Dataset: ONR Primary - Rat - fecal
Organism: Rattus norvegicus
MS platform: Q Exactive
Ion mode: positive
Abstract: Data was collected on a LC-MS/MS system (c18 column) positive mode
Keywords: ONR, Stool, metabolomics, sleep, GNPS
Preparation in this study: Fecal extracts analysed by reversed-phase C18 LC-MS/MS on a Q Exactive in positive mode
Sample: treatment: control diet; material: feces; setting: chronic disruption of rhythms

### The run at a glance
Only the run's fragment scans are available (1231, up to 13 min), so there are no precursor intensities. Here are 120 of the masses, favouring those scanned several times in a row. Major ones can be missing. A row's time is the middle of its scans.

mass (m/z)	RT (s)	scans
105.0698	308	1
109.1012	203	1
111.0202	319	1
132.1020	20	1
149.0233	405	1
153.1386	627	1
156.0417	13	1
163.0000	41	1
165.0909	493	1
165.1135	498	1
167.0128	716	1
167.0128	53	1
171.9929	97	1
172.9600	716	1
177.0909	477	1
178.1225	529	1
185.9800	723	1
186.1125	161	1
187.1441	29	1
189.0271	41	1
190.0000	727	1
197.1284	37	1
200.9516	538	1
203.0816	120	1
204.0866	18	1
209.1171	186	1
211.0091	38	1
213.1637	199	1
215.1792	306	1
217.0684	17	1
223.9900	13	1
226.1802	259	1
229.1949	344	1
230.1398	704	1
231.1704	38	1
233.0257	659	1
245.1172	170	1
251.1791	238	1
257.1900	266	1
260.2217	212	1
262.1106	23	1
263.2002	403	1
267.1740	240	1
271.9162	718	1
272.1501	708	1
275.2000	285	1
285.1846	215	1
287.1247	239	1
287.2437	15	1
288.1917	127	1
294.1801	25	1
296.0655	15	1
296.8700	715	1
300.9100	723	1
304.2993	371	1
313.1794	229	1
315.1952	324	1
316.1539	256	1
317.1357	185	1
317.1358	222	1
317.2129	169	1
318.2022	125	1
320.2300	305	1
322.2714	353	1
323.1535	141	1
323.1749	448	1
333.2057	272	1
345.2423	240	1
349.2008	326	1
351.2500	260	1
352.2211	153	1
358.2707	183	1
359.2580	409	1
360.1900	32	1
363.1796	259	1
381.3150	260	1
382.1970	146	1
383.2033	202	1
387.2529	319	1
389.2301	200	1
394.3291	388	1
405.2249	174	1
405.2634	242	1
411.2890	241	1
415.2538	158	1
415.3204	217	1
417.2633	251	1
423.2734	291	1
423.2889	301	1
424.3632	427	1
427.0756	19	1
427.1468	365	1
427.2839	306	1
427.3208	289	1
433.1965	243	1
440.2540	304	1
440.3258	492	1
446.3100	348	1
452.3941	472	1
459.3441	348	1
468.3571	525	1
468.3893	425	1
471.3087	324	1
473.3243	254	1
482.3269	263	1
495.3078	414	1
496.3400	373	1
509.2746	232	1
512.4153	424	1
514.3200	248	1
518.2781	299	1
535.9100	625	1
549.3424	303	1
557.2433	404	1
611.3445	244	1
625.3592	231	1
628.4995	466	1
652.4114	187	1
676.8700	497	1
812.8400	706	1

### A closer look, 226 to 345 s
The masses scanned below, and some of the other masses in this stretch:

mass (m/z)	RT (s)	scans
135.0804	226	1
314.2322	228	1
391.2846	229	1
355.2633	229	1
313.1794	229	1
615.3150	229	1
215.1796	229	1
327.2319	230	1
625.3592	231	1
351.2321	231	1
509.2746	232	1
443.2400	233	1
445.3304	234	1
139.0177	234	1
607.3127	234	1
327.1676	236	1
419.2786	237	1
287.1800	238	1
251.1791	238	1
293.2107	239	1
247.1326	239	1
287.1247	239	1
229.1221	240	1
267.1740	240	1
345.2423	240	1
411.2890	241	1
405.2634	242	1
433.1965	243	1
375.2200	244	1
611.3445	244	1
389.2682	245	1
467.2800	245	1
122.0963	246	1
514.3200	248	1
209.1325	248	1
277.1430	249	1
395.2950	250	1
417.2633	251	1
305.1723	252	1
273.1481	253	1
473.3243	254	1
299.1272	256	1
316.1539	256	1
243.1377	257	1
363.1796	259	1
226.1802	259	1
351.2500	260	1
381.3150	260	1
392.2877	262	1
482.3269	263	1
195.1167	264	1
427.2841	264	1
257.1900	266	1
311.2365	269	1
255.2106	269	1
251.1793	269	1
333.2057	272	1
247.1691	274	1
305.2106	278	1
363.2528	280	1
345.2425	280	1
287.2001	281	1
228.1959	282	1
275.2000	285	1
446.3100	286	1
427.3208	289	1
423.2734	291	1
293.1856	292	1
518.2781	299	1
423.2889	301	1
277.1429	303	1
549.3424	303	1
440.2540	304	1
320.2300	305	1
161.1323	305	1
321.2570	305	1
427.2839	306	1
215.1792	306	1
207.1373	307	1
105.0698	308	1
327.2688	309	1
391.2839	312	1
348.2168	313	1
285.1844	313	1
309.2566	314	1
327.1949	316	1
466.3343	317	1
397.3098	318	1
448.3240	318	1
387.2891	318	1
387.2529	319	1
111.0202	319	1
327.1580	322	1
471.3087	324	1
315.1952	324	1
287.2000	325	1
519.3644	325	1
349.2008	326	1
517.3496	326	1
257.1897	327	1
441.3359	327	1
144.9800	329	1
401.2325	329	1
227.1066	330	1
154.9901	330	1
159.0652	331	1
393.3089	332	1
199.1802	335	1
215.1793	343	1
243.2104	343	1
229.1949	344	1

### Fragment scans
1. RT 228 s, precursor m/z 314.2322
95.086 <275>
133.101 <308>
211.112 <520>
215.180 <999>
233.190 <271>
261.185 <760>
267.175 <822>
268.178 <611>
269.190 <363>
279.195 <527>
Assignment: Likely formula C17H28O4 ([M+NH4]+, ion C17H32NO4+).
Peak formulas, by exact mass:
95.086 C7H11+
133.101 C10H13+
215.180 C16H23+
233.190 C16H25O+
261.185 C17H25O2+ (2 H2O + NH3 lost)
279.195 C17H27O3+ (H2O + NH3 lost)

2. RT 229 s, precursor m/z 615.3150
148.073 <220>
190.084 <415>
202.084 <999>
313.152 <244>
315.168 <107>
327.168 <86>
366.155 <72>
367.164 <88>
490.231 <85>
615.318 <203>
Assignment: [M+Na]+ of C33H44N4O6; best candidate, uncertain: Urobilinogen, CCC1=C(C)C(Cc2[nH]c(Cc3[nH]c(CC4NC(=O)C(C)=C4CC)c(C)c3CCC(=O)O)c(CCC(=O)O)c2C)NC1=O. Likely class: Tetrapyrroles and derivatives.
Candidates for C33H44N4O6 [M+Na]+, with the chance of each:
68% Urobilinogen, CCC1=C(C)C(Cc2[nH]c(Cc3[nH]c(CC4NC(=O)C(C)=C4CC)c(C)c3CCC(=O)O)c(CCC(=O)O)c2C)NC1=O
8% CCC1=C(C)C(Cc2[nH]c(Cc3[nH]c(CC4NC(=O)C(CC)=C4C)c(C)c3CCC(=O)O)c(CCC(=O)O)c2C)NC1=O
24% not listed
Peak formulas, by exact mass:
148.073 C7H11NNaO+
190.084 C9H13NNaO2+
202.084 C10H13NNaO2+
367.164 C19H24N2NaO4+
490.231 C26H33N3NaO5+
615.318 C33H44N4NaO6+ (precursor)

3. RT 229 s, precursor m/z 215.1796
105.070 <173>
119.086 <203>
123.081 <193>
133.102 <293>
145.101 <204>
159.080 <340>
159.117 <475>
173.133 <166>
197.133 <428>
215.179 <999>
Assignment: The ion is C16H23+. A better scan would help confirm this.
Peak formulas, by exact mass:
105.070 C8H9+
119.086 C9H11+ (C7H12 lost)
133.102 C10H13+ (C6H10 lost)
145.101 C11H13+ (C5H10 lost)
159.117 C12H15+ (C4H8 lost)
173.133 C13H17+ (C3H6 lost)
215.179 C16H23+ (precursor)

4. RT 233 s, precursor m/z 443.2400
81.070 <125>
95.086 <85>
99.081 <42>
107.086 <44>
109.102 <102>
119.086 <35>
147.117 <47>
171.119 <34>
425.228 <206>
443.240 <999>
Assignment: Best ion formula, uncertain: C24H36NaO6+.
Peak formulas, by exact mass:
81.070 C6H9+
95.086 C7H11+
99.081 C6H11O+
107.086 C8H11+
109.102 C8H13+
119.086 C9H11+
147.117 C11H15+
443.240 C24H36NaO6+ (precursor)

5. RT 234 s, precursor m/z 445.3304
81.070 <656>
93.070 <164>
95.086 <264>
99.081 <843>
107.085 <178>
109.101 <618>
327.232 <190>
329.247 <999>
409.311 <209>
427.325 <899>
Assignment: Likely formula C28H44O4 ([M+H]+, ion C28H45O4+). Likely class: Steroids and steroid derivatives.
Peak formulas, by exact mass:
81.070 C6H9+
93.070 C7H9+
95.086 C7H11+
99.081 C6H11O+
107.085 C8H11+
109.101 C8H13+
327.232 C22H31O2+
329.247 C22H33O2+
409.311 C28H41O2+ (2 H2O lost)

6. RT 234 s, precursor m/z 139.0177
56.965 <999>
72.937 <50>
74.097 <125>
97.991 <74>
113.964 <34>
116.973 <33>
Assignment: Likely inorganic or metal-containing ion.

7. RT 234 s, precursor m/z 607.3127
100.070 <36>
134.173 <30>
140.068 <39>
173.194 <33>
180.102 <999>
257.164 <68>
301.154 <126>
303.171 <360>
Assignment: Best ion formula, uncertain: C33H43N4O7+.
Peak formulas, by exact mass:
180.102 C10H14NO2+
257.164 C16H21N2O+
301.154 C17H21N2O3+
303.171 C17H23N2O3+

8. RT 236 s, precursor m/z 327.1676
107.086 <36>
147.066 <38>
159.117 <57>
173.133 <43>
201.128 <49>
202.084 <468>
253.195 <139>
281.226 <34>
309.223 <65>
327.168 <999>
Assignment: Small ions: 173.133 C13H17+, 159.117 C12H15+, 147.066 C6H11O4+, 107.086 C8H11+.

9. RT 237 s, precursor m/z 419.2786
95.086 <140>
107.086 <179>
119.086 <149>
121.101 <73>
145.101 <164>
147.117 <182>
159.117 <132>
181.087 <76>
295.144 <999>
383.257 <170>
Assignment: Best ion formula, uncertain: C25H39O5+.

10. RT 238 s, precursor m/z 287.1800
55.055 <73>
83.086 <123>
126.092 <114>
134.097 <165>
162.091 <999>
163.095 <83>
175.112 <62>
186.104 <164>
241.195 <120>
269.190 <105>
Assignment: Small ions: 126.092 C7H12NO+, 83.086 C6H11+, 55.055 C4H7+.

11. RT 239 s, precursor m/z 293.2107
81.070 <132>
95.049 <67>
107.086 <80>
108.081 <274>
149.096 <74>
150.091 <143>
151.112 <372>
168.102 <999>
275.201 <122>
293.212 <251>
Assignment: The ion is C18H29O3+. Much of the strong signal is not assigned to this ion.

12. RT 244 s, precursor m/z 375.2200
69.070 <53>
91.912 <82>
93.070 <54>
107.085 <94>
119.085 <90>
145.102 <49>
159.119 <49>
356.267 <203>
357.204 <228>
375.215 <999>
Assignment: Small ions: 145.102 C11H13+, 119.085 C9H11+, 107.085 C8H11+, 93.070 C7H9+, 69.070 C5H9+.

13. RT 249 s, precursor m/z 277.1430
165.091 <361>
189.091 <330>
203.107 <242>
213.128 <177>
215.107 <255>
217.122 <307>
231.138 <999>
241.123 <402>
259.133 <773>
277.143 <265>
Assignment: Likely formula C16H20O4 ([M+H]+, ion C16H21O4+).
Candidates, with the chance of each:
21% CC1=C(C)C(=O)C(CCC2(C)CCC(=O)O2)=C(C)C1=O as [M+H]+
16% CC(=CCC1=C(C)C(=O)C(C)=C(C)C1=O)CCC(=O)O as [M+H]+
7% Tocopheronic acid, CC1=C(C)C(=O)C(CCC(C)(O)CCC(=O)O)=C(C)C1=O as [M+H-H2O]+
56% not listed
Peak formulas, by exact mass:
165.091 C10H13O2+
189.091 C12H13O2+ (C4H8O2 lost)
203.107 C13H15O2+ (C3H6O2 lost)
213.128 C15H17O+ (CH2O2 + H2O lost)
215.107 C14H15O2+ (C2H6O2 lost)
217.122 C14H17O2+ (C2H4O2 lost)
231.138 C15H19O2+ (CH2O2 lost)
241.123 C16H17O2+ (2 H2O lost)
259.133 C16H19O3+ (H2O lost)
277.143 C16H21O4+ (precursor)

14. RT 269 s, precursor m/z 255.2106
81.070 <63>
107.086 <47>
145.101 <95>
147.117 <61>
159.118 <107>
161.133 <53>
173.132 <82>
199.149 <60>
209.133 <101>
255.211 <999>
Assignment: The ion is C19H27+.
Peak formulas, by exact mass:
81.070 C6H9+
107.086 C8H11+
145.101 C11H13+
147.117 C11H15+
159.118 C12H15+ (C7H12 lost)
161.133 C12H17+ (C7H10 lost)
173.132 C13H17+ (C6H10 lost)
199.149 C15H19+ (C4H8 lost)
255.211 C19H27+ (precursor)

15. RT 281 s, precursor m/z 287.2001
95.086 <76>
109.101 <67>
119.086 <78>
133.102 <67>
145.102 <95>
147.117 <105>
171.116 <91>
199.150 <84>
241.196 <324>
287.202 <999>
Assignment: The ion is C19H27O2+.
Candidates for C19H26O2 [M+H]+, with the chance of each:
10% C=CC1=CCC2C(=C1)CCC1C(C)(C(=O)O)CCCC21C
5% CC(C)c1ccc2c(c1)CCC1CC(C)(C(=O)O)CCC21
4% CC(C)c1ccc2c(c1)CCC1C2CCCC1(C)C(=O)O
81% not listed
Peak formulas, by exact mass:
95.086 C7H11+
109.101 C8H13+
119.086 C9H11+
133.102 C10H13+
145.102 C11H13+
147.117 C11H15+
171.116 C13H15+
241.196 C18H25+ (CH2O2 lost)
287.202 C19H27O2+ (precursor)

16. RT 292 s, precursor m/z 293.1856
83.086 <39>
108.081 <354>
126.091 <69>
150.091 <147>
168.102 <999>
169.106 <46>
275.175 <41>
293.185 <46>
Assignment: The ion is C16H25N2O3+.
Peak formulas, by exact mass:
108.081 C7H10N+
126.091 C7H12NO+
150.091 C9H12NO+
168.102 C9H14NO2+
275.175 C16H23N2O2+ (H2O lost)
293.185 C16H25N2O3+ (precursor)

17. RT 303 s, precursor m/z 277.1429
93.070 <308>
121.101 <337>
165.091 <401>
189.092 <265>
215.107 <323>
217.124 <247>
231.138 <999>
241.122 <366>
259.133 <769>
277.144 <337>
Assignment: The ion is C16H21O4+.
Candidates, with the chance of each:
17% CC1=C(C)C(=O)C(CCC2(C)CCC(=O)O2)=C(C)C1=O as [M+H]+
11% Tocopheronic acid, CC1=C(C)C(=O)C(CCC(C)(O)CCC(=O)O)=C(C)C1=O as [M+H-H2O]+
9% CC(=CCC1=C(C)C(=O)C(C)=C(C)C1=O)CCC(=O)O as [M+H]+
63% not listed
Peak formulas, by exact mass:
93.070 C7H9+
121.101 C9H13+
165.091 C10H13O2+
189.092 C12H13O2+ (C4H8O2 lost)
215.107 C14H15O2+ (C2H6O2 lost)
217.124 C14H17O2+ (C2H4O2 lost)
231.138 C15H19O2+ (CH2O2 lost)
241.122 C16H17O2+ (2 H2O lost)
259.133 C16H19O3+ (H2O lost)
277.144 C16H21O4+ (precursor)

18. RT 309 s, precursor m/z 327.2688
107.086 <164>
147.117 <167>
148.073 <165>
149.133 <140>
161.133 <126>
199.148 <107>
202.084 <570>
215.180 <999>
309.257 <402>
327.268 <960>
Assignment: The ion is C23H35O+.
Candidates for C23H34O [M+H]+, with the chance of each:
7% C=C1C=CCC23CCC4C(CCC5CC(O)CCC54C)C2CCC13
6% C#CC(C)C1CCC2C3CC=C4CC(O)CCC4(C)C3CCC12C
3% CC1CC(O)CC2CCC3=C4CCC5CCCCC5C4=CCC3C12
84% not listed
Peak formulas, by exact mass:
107.086 C8H11+
147.117 C11H15+
149.133 C11H17+
161.133 C12H17+
199.148 C15H19+
215.180 C16H23+
309.257 C23H33+ (H2O lost)
327.268 C23H35O+ (precursor)

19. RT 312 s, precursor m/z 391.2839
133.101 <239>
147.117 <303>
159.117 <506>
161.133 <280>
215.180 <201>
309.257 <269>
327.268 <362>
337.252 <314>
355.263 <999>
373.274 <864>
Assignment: Likely formula C24H38O4 ([M+H]+, ion C24H39O4+). Likely class: Steroids and steroid derivatives.
Candidates for C24H38O4 [M+H]+, with the chance of each:
9% CC(CCC(=O)O)C1CCC2C3CC(=O)C4CC(O)CCC4(C)C3CCC12C
5% 3beta,7beta-Dihydroxychol-5-en-24-oic Acid, CC(CCC(=O)O)C1CCC2C3C(O)C=C4CC(O)CCC4(C)C3CCC12C
86% not listed
Peak formulas, by exact mass:
133.101 C10H13+
147.117 C11H15+
159.117 C12H15+
161.133 C12H17+
215.180 C16H23+
309.257 C23H33+
327.268 C23H35O+ (CH2O2 + H2O lost)
337.252 C24H33O+ (3 H2O lost)
355.263 C24H35O2+ (2 H2O lost)
373.274 C24H37O3+ (H2O lost)

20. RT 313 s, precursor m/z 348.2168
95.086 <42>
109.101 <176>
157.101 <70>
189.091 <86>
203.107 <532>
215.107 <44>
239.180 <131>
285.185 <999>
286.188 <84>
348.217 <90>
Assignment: Likely formula C20H26O4 ([M+NH4]+, ion C20H30NO4+).
Candidates for C20H26O4 [M+NH4]+, with the chance of each:
36% CC(C(=O)O)c1ccc2c(c1)CCC1C(C)(C(=O)O)CCCC21C
64% not listed
Peak formulas, by exact mass:
95.086 C7H11+
109.101 C8H13+
157.101 C12H13+
189.091 C12H13O2+
203.107 C13H15O2+
215.107 C14H15O2+
239.180 C18H23+
285.185 C19H25O2+ (CH5NO2 lost)
348.217 C20H30NO4+ (precursor)

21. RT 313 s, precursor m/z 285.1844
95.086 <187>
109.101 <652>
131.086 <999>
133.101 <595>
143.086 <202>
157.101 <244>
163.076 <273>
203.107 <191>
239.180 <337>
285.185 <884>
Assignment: The ion is C19H25O2+.
Peak formulas, by exact mass:
95.086 C7H11+
109.101 C8H13+
131.086 C10H11+
133.101 C10H13+
143.086 C11H11+
157.101 C12H13+
163.076 C10H11O2+
203.107 C13H15O2+ (C6H10 lost)
239.180 C18H23+ (CH2O2 lost)
285.185 C19H25O2+ (precursor)

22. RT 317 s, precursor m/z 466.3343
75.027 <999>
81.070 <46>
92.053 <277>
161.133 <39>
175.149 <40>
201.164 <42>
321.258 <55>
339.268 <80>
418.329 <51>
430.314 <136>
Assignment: [M+H]+ of C27H47NO3S; a weak lead is CSCCNC(=O)CCC(C)C1CCC2C3CCC4CC(O)CCC4(C)C3CC(O)C12C or something close to it.
Candidates for C27H47NO3S [M+H]+, with the chance of each:
25% CSCCNC(=O)CCC(C)C1CCC2C3CCC4CC(O)CCC4(C)C3CC(O)C12C
19% CSCCNC(=O)CCC(C)C1CCC2C3C(O)CC4CC(O)CCC4(C)C3CCC12C
56% not listed
Peak formulas, by exact mass:
75.027 C3H7S+
81.070 C6H9+
92.053 C3H10NS+
201.164 C15H21+
321.258 C24H33+
339.268 C24H35O+
430.314 C27H44NOS+ (2 H2O lost)

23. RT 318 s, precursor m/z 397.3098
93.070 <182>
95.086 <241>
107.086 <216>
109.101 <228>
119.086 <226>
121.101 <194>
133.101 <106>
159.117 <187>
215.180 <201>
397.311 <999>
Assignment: The ion is C27H41O2+.
Peak formulas, by exact mass:
93.070 C7H9+
95.086 C7H11+
107.086 C8H11+
109.101 C8H13+
119.086 C9H11+
121.101 C9H13+
133.101 C10H13+
159.117 C12H15+
215.180 C16H23+
397.311 C27H41O2+ (precursor)

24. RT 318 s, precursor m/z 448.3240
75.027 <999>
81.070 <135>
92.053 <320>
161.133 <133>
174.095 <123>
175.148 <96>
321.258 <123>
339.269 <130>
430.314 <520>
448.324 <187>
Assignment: Appears at about the same time as scan 22, and together they fit one molecule, C27H47NO3S, as [M+H]+ there and [M+H-H2O]+ here. So this ion is probably C27H46NO2S+.
Peak formulas, by exact mass:
75.027 C3H7S+
81.070 C6H9+
92.053 C3H10NS+
161.133 C12H17+
174.095 C8H16NOS+
175.148 C13H19+
321.258 C24H33+
339.269 C24H35O+
430.314 C27H44NOS+ (H2O lost)
448.324 C27H46NO2S+ (precursor)

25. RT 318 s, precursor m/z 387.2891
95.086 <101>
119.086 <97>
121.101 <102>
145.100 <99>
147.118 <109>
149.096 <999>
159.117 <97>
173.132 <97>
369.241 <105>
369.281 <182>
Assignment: The ion is C25H39O3+.
Peak formulas, by exact mass:
95.086 C7H11+
119.086 C9H11+
121.101 C9H13+
145.100 C11H13+
147.118 C11H15+
149.096 C10H13O+
159.117 C12H15+
173.132 C13H17+
369.281 C25H37O2+ (H2O lost)

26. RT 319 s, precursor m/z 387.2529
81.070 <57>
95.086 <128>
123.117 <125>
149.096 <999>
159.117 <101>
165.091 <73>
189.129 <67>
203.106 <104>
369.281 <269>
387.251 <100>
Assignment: The ion is C24H35O4+.
Candidates for C24H34O4 [M+H]+, with the chance of each:
7% CC(=O)C1CC(=O)C2(C)C3=C(C(=O)CC12C)C1(C)CCCC(C)(C)C1CC3O (in silico)
5% CC(C=CC1=C(C)CCCC1(C)C)=CC=CC(C)=CCC(CC(=O)O)C(=O)O
88% not listed
Peak formulas, by exact mass:
81.070 C6H9+
95.086 C7H11+
123.117 C9H15+
149.096 C10H13O+
159.117 C12H15+
165.091 C10H13O2+
203.106 C13H15O2+
387.251 C24H35O4+ (precursor)

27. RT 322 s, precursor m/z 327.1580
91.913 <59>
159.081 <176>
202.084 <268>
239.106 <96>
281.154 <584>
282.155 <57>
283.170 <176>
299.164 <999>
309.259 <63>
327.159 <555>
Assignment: The ion is C20H23O4+.
Candidates for C20H22O4 [M+H]+, with the chance of each:
23% triptonolide, CC(C)c1ccc2c(c1O)C(=O)CC1C3=C(CCC21C)C(=O)OC3
11% CC(C)C1=CC2=CC3OC(=O)C4(C)CCC=C(C2=C(O)C1=O)C34C
9% CC(C)c1cc2c(cc1O)C1(C)CCCC3(C)C(=O)OC(=C31)C2=O
5% Triptoquinonide, CC(C)C1=CC(=O)C2=C(CCC3C4=C(CCC23C)C(=O)OC4)C1=O
52% not listed
Peak formulas, by exact mass:
159.081 C11H11O+
239.106 C16H15O2+ (C4H8O2 lost)
281.154 C19H21O2+ (CH2O2 lost)
283.170 C19H23O2+ (CO2 lost)
299.164 C19H23O3+ (CO lost)
327.159 C20H23O4+ (precursor)

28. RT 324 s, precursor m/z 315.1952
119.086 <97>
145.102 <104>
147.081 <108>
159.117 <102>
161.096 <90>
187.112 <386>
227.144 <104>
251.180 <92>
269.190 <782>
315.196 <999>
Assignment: The ion is C20H27O3+.
Peak formulas, by exact mass:
119.086 C9H11+
145.102 C11H13+
147.081 C10H11O+
159.117 C12H15+
161.096 C11H13O+
187.112 C13H15O+
227.144 C16H19O+ (C4H8O2 lost)
251.180 C19H23+ (CH2O2 + H2O lost)
269.190 C19H25O+ (CH2O2 lost)
315.196 C20H27O3+ (precursor)

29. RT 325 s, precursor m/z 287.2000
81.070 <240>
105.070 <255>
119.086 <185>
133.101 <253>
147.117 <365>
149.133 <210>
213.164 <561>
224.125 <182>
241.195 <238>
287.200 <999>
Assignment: The ion is C19H27O2+.
Peak formulas, by exact mass:
81.070 C6H9+
105.070 C8H9+
119.086 C9H11+
133.101 C10H13+
147.117 C11H15+
149.133 C11H17+
213.164 C16H21+ (C3H6O2 lost)
241.195 C18H25+ (CH2O2 lost)
287.200 C19H27O2+ (precursor)

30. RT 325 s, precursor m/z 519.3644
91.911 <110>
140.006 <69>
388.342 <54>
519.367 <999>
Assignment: Best ion formula, uncertain: C29H52NaO6+. A better scan would help confirm this.

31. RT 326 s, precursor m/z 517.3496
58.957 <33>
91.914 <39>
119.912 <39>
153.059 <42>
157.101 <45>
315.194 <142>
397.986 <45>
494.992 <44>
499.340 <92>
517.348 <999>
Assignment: Best ion formula, uncertain: C29H50NaO6+.
Peak formulas, by exact mass:
157.101 C12H13+
315.194 C18H28NaO3+
499.340 C29H48NaO5+ (H2O lost)
517.348 C29H50NaO6+ (precursor)

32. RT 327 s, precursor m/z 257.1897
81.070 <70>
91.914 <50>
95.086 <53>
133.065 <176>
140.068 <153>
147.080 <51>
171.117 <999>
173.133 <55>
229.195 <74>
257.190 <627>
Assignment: Best ion formula, uncertain: C18H25O+.
Peak formulas, by exact mass:
81.070 C6H9+
95.086 C7H11+
133.065 C9H9O+
147.080 C10H11O+
171.117 C13H15+ (C5H10O lost)
173.133 C13H17+ (C5H8O lost)
229.195 C17H25+ (CO lost)
257.190 C18H25O+ (precursor)

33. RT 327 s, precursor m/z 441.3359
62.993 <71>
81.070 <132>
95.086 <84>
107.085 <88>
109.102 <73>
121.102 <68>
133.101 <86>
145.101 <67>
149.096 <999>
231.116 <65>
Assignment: The ion is C29H45O3+.
Peak formulas, by exact mass:
81.070 C6H9+
95.086 C7H11+
107.085 C8H11+
109.102 C8H13+
121.102 C9H13+
133.101 C10H13+
145.101 C11H13+
149.096 C10H13O+
231.116 C18H15+

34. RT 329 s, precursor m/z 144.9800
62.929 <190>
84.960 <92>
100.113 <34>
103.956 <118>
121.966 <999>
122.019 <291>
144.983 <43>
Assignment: Likely inorganic or metal-containing ion.

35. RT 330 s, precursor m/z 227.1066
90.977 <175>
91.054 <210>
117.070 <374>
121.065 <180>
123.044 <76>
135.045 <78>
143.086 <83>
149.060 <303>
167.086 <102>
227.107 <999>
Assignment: [M+H]+ of C15H14O2; best candidate, uncertain: Pinosylvin methyl ether, COc1cc(O)cc(C=Cc2ccccc2)c1.
Candidates for C15H14O2 [M+H]+, with the chance of each:
65% Pinosylvin methyl ether, COc1cc(O)cc(C=Cc2ccccc2)c1
4% C=C1C(OC)=CC(=O)C1C=Cc1ccccc1
3% 5-methoxy-2-[(E)-2-phenylethenyl]phenol, COc1ccc(C=Cc2ccccc2)c(O)c1
28% not listed
Peak formulas, by exact mass:
91.054 C7H7+
117.070 C9H9+
121.065 C8H9O+
123.044 C7H7O2+
135.045 C8H7O2+ (C7H8 lost)
143.086 C11H11+ (C4H4O2 lost)
149.060 C9H9O2+ (C6H6 lost)
167.086 C13H11+ (C2H4O2 lost)
227.107 C15H15O2+ (precursor)

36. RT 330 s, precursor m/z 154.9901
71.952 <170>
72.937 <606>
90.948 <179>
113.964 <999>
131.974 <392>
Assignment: Likely inorganic or metal-containing ion.

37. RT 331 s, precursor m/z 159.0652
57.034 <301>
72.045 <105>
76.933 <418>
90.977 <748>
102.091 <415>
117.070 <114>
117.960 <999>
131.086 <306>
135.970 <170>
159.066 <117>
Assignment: Best ion formula, uncertain: C7H11O4+.

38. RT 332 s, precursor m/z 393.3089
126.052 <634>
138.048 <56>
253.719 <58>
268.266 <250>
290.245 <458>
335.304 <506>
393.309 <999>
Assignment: Likely Myristamidopropyl betaine, CCCCCCCCCCCCCC(=O)NCCC[N+](C)(C)CC(=O)[O-] or a close isomer (C21H42N2O3, [M+Na]+). Likely class: Carboxylic acids and derivatives.
Peak formulas, by exact mass:
126.052 C4H9NNaO2+
290.245 C17H33NNaO+
335.304 C19H40N2NaO+ (C2H2O2 lost)
393.309 C21H42N2NaO3+ (precursor)

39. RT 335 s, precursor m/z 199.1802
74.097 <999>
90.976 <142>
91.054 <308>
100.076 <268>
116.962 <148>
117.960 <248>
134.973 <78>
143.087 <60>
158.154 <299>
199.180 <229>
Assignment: Likely formula C11H22N2O ([M+H]+, ion C11H23N2O+).
Candidates for C11H22N2O [M+H]+, with the chance of each:
38% 3-cyclohexyl-1,1-diethylurea, CCN(CC)C(=O)NC1CCCCC1
62% not listed
Peak formulas, by exact mass:
74.097 C4H12N+
91.054 C7H7+
100.076 C5H10NO+ (C6H13N lost)
158.154 C9H20NO+ (C2H3N lost)
199.180 C11H23N2O+ (precursor)

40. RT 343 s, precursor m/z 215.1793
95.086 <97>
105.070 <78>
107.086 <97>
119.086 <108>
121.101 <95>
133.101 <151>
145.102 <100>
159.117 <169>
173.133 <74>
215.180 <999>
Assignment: The ion is C16H23+.
Peak formulas, by exact mass:
95.086 C7H11+
105.070 C8H9+
107.086 C8H11+
119.086 C9H11+ (C7H12 lost)
121.101 C9H13+ (C7H10 lost)
133.101 C10H13+ (C6H10 lost)
145.102 C11H13+ (C5H10 lost)
159.117 C12H15+ (C4H8 lost)
173.133 C13H17+ (C3H6 lost)
215.180 C16H23+ (precursor)

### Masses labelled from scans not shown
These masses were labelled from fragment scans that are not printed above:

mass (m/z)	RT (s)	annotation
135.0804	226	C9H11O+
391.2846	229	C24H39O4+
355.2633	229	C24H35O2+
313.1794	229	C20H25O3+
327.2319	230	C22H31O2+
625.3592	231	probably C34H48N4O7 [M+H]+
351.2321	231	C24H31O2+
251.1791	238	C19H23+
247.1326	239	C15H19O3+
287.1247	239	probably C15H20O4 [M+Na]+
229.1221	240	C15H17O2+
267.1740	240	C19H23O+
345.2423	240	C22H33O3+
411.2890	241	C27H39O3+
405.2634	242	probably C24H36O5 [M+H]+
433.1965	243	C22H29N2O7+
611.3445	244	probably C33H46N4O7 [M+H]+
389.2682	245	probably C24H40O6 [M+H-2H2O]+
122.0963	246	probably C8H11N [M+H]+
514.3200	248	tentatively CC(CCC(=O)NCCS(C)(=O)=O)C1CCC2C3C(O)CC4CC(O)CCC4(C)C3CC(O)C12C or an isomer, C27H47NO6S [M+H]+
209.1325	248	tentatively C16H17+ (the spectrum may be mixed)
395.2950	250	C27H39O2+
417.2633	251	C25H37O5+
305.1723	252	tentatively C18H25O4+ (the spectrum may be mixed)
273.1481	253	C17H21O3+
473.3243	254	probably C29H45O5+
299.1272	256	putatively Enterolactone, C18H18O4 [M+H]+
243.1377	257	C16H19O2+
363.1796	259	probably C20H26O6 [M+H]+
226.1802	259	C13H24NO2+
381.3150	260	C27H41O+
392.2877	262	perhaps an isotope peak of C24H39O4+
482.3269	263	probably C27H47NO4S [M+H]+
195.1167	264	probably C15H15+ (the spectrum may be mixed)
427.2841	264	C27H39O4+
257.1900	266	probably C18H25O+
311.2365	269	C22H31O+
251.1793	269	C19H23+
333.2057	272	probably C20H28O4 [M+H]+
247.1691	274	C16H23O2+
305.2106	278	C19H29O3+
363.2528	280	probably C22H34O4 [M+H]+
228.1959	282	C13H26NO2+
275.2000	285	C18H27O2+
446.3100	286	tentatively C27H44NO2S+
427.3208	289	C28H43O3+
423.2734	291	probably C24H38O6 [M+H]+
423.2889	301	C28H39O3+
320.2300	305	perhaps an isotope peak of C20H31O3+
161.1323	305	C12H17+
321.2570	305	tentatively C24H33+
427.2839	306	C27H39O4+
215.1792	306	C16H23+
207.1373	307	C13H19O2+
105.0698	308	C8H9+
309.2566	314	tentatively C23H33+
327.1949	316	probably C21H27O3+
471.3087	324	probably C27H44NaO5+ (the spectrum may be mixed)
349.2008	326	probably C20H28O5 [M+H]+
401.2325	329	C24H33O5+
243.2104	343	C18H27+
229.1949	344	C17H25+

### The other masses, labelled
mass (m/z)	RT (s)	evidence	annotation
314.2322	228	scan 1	probably C17H28O4 [M+NH4]+
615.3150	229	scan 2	tentatively Urobilinogen, C33H44N4O6 [M+Na]+
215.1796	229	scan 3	probably C16H23+
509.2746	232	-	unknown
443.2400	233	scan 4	tentatively C24H36NaO6+
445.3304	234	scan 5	probably C28H44O4 [M+H]+
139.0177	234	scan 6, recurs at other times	probably an inorganic or metal-containing ion (perhaps background, or a peak's tail)
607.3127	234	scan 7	tentatively C33H43N4O7+
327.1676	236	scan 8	unknown
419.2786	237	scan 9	tentatively C25H39O5+
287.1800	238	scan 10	unknown
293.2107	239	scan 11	probably C18H29O3+ (the spectrum may be mixed)
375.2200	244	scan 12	unknown
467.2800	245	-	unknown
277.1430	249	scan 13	probably C16H20O4 [M+H]+
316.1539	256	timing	probably [M+NH4]+ of the molecule that gives 299.1272 (putatively Enterolactone)
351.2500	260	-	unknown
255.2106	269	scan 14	C19H27+
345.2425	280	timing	probably [M+H-H2O]+ of the molecule that gives 363.2528 (C22H34O4)
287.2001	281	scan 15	C19H27O2+
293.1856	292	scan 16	C16H25N2O3+
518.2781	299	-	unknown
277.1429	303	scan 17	C16H21O4+
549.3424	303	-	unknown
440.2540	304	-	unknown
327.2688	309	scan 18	C23H35O+
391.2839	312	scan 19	probably C24H38O4 [M+H]+
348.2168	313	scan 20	probably C20H26O4 [M+NH4]+
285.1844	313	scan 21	C19H25O2+
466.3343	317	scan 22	tentatively CSCCNC(=O)CCC(C)C1CCC2C3CCC4CC(O)CCC4(C)C3CC(O)C12C or an isomer, C27H47NO3S [M+H]+
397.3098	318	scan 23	C27H41O2+
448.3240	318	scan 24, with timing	probably [M+H-H2O]+ of the molecule that gives 466.3343 (C27H47NO3S)
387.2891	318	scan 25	C25H39O3+
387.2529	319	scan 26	C24H35O4+
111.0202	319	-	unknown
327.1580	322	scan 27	C20H23O4+
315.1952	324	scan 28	C20H27O3+
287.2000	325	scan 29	C19H27O2+
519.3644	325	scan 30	tentatively C29H52NaO6+
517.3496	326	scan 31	tentatively C29H50NaO6+
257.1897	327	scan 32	tentatively C18H25O+
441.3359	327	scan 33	C29H45O3+
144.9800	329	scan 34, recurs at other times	probably an inorganic or metal-containing ion (perhaps background, or a peak's tail)
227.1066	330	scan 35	tentatively Pinosylvin methyl ether, C15H14O2 [M+H]+
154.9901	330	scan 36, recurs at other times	probably an inorganic or metal-containing ion (perhaps background, or a peak's tail)
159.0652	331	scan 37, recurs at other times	tentatively C7H11O4+ (perhaps background, or a peak's tail)
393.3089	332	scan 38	likely Myristamidopropyl betaine or an isomer, C21H42N2O3 [M+Na]+, usually a lab contaminant
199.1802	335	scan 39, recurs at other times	probably C11H22N2O [M+H]+ (perhaps background, or a peak's tail)
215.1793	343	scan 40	C16H23+

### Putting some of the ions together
- At 256 s, 2 masses probably come from one molecule, putatively Enterolactone (C18H18O4): 299.1272 [M+H]+ and 316.1539 [M+NH4]+.
- At 280 s, 2 masses probably come from one molecule, C22H34O4: 363.2528 [M+H]+ and 345.2425 [M+H-H2O]+.
- At 317 s, 2 masses probably come from one molecule, tentatively CSCCNC(=O)CCC(C)C1CCC2C3CCC4CC(O)CCC4(C)C3CC(O)C12C or an isomer (C27H47NO3S): 466.3343 [M+H]+ and 448.3240 [M+H-H2O]+.